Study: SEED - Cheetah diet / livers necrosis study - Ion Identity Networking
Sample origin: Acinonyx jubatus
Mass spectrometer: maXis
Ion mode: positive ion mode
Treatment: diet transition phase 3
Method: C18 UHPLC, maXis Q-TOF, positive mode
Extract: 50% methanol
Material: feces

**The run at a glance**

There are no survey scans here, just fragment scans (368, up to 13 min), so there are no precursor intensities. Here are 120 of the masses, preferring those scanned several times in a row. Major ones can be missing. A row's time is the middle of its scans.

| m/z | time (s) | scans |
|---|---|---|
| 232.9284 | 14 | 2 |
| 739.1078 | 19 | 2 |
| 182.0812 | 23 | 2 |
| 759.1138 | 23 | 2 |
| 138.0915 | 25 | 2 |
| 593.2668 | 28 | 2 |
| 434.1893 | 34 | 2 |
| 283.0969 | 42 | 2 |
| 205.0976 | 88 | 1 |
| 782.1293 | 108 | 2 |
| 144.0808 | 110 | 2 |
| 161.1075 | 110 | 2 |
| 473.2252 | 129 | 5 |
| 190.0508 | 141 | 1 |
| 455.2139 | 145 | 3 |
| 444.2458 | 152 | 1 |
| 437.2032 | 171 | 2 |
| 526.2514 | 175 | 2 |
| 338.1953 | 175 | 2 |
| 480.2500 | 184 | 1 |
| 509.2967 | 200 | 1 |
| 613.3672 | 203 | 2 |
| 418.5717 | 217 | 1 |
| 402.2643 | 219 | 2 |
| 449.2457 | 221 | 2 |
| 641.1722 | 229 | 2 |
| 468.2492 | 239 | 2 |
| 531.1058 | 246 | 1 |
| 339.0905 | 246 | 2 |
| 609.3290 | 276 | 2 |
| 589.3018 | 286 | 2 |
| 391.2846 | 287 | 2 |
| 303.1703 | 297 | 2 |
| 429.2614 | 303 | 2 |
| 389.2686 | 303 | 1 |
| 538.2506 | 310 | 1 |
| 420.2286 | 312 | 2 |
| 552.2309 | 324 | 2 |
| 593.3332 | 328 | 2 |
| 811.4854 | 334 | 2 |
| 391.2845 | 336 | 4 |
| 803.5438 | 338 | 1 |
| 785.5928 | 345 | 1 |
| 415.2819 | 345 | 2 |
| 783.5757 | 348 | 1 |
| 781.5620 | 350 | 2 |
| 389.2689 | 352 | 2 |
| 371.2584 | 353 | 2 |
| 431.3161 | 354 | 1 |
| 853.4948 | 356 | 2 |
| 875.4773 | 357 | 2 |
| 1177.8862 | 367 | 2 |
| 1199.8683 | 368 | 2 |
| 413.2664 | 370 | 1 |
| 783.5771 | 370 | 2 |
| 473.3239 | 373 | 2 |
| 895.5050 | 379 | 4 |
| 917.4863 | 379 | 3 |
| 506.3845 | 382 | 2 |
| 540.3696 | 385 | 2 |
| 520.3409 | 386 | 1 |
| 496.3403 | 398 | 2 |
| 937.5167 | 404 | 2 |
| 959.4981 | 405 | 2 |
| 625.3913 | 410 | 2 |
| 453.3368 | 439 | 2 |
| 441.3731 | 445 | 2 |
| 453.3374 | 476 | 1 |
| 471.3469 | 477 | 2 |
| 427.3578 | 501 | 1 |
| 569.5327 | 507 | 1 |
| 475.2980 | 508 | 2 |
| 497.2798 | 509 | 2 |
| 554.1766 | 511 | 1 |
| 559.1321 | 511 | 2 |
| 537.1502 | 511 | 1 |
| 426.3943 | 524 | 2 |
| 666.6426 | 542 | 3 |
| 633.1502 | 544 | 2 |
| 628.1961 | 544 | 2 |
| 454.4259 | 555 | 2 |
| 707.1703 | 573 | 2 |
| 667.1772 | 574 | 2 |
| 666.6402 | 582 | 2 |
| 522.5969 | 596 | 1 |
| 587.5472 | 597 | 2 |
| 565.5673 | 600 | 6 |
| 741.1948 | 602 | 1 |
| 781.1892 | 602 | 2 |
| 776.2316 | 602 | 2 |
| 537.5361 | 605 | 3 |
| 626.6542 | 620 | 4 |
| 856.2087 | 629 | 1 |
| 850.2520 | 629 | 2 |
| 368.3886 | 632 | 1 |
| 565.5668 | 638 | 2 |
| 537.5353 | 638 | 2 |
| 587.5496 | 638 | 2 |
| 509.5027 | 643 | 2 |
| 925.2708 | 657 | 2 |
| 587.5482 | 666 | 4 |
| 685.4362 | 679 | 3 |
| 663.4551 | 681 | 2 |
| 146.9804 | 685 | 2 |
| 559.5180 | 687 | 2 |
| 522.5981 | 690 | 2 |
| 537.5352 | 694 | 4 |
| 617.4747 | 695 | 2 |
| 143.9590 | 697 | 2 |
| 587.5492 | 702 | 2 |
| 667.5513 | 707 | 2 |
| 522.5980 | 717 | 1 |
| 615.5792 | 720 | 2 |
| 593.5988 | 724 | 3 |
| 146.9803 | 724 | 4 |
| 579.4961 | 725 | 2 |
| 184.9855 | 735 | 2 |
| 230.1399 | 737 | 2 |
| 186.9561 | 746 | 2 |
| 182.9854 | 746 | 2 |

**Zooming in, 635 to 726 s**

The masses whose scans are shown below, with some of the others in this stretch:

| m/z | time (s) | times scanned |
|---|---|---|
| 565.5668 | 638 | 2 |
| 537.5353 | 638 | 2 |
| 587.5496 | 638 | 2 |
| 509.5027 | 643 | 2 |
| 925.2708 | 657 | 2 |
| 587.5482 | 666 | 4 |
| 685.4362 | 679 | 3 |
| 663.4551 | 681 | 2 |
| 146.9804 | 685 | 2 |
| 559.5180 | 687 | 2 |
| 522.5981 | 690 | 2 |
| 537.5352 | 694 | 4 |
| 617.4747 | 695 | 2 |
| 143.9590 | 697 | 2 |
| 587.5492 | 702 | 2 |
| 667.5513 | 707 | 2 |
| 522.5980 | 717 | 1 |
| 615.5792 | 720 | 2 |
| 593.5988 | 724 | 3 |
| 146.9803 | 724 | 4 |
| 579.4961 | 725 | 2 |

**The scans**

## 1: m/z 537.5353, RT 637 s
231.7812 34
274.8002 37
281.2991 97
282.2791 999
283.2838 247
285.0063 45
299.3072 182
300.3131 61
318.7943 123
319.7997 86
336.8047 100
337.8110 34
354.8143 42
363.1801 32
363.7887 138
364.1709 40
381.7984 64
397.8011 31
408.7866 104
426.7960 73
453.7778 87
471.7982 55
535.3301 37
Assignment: [M+H]+ of C34H68N2O2; a weak lead is N-[2-(hexadecanoylamino)ethyl]hexadecanamide, CCCCCCCCCCCCCCCC(=O)NCCNC(=O)CCCCCCCCCCCCCCC or something close to it.

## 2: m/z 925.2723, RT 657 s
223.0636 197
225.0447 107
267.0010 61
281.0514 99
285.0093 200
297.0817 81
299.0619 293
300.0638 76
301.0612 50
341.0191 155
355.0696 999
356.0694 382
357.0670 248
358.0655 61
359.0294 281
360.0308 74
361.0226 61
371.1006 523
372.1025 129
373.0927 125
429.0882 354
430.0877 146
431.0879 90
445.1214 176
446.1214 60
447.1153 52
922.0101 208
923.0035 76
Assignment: Reads as siloxane background ion.

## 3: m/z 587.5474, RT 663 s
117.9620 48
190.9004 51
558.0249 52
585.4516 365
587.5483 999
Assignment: Reads as inorganic or metal-containing ion. A better scan would help confirm this.

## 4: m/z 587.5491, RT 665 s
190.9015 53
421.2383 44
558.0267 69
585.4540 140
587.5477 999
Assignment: Reads as inorganic or metal-containing ion. A better scan would help confirm this.

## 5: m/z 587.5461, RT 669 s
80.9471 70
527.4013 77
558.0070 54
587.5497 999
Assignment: Reads as inorganic or metal-containing ion. A better scan would help confirm this.

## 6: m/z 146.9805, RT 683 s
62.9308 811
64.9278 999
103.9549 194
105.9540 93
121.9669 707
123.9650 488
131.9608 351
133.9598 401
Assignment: Reads as inorganic or metal-containing ion.

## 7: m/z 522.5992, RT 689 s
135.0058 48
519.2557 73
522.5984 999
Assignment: Best ion formula, uncertain: C36H76N+. A better scan would help confirm this.

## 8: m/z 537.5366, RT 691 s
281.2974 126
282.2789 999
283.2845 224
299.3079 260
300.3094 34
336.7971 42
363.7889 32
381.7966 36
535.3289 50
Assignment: [M+H]+ of C34H68N2O2; a weak lead is N-[2-(hexadecanoylamino)ethyl]hexadecanamide, CCCCCCCCCCCCCCCC(=O)NCCNC(=O)CCCCCCCCCCCCCCC or something close to it. Class: Fatty Acyls.

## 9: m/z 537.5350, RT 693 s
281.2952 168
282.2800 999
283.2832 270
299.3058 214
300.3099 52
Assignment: [M+H]+ of C34H68N2O2; a weak lead is N-[2-(hexadecanoylamino)ethyl]hexadecanamide, CCCCCCCCCCCCCCCC(=O)NCCNC(=O)CCCCCCCCCCCCCCC or something close to it. Class: Fatty Acyls.

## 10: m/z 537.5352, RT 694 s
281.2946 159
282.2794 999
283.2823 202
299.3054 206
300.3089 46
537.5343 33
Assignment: [M+H]+ of C34H68N2O2; a weak lead is N-[2-(hexadecanoylamino)ethyl]hexadecanamide, CCCCCCCCCCCCCCCC(=O)NCCNC(=O)CCCCCCCCCCCCCCC or something close to it.

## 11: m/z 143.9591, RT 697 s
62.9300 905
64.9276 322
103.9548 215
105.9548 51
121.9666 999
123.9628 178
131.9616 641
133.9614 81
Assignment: Reads as inorganic or metal-containing ion.

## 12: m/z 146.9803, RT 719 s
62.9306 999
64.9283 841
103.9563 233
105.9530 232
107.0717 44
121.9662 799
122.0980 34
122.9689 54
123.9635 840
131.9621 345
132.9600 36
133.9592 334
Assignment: Reads as inorganic or metal-containing ion.

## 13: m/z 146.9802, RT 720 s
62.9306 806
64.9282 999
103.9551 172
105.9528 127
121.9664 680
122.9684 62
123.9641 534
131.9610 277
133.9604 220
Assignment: Reads as inorganic or metal-containing ion.

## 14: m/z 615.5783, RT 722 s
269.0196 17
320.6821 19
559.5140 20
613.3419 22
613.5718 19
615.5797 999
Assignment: Ion formula C38H76N2NaO2+; adduct and structure open. This ion alone may not settle the call.

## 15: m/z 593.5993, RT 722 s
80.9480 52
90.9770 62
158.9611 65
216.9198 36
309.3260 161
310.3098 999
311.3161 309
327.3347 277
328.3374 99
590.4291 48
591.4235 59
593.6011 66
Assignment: Best ion formula, uncertain: C38H77N2O2+. This spectrum alone may not be enough to confirm it.
Structure candidates for C38H76N2O2 [M+H]+, most likely first:
CCCCCCCCCCCCCCCCCC(=O)NCCNC(=O)CCCCCCCCCCCCCCCCC: 0.39
none of these: 0.61

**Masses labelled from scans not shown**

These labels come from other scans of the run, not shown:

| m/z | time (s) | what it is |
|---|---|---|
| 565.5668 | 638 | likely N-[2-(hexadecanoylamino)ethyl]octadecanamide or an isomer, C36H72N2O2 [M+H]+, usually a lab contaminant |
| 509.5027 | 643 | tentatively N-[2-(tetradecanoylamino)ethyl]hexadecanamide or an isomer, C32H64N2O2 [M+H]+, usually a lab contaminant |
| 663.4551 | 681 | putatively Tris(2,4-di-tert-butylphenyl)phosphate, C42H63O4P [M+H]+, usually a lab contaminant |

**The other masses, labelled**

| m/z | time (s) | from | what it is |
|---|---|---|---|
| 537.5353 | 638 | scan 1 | tentatively N-[2-(hexadecanoylamino)ethyl]hexadecanamide or an isomer, C34H68N2O2 [M+H]+, usually a lab contaminant |
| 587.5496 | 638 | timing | probably [M+Na]+ of the molecule that gives 565.5668 (likely N-[2-(hexadecanoylamino)ethyl]octadecanamide or an isomer), usually a lab contaminant |
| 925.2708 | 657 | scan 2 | probably a siloxane background ion |
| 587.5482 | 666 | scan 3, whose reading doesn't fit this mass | not assigned |
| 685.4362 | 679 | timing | probably [M+Na]+ of the molecule that gives 663.4551 (putatively Tris(2,4-di-tert-butylphenyl)phosphate), usually a lab contaminant |
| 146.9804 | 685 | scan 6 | probably an inorganic or metal-containing ion |
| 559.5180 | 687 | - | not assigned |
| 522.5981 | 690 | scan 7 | tentatively C36H76N+ |
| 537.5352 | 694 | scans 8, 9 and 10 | tentatively N-[2-(hexadecanoylamino)ethyl]hexadecanamide or an isomer, C34H68N2O2 [M+H]+, usually a lab contaminant |
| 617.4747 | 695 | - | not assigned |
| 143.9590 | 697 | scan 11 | probably an inorganic or metal-containing ion |
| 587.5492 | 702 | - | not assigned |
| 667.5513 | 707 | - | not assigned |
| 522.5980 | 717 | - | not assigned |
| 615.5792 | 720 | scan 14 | probably C38H76N2NaO2+ |
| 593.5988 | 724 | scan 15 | tentatively C38H77N2O2+ |
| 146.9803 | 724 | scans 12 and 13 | probably an inorganic or metal-containing ion |
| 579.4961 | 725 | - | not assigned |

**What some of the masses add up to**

- At 638 s, 2 masses probably come from one molecule, likely N-[2-(hexadecanoylamino)ethyl]octadecanamide or an isomer (C36H72N2O2), usually a lab contaminant: 565.5668 [M+H]+ and 587.5496 [M+Na]+.
- At 681 s, 2 masses probably come from one molecule, putatively Tris(2,4-di-tert-butylphenyl)phosphate (C42H63O4P), usually a lab contaminant: 663.4551 [M+H]+ and 685.4362 [M+Na]+.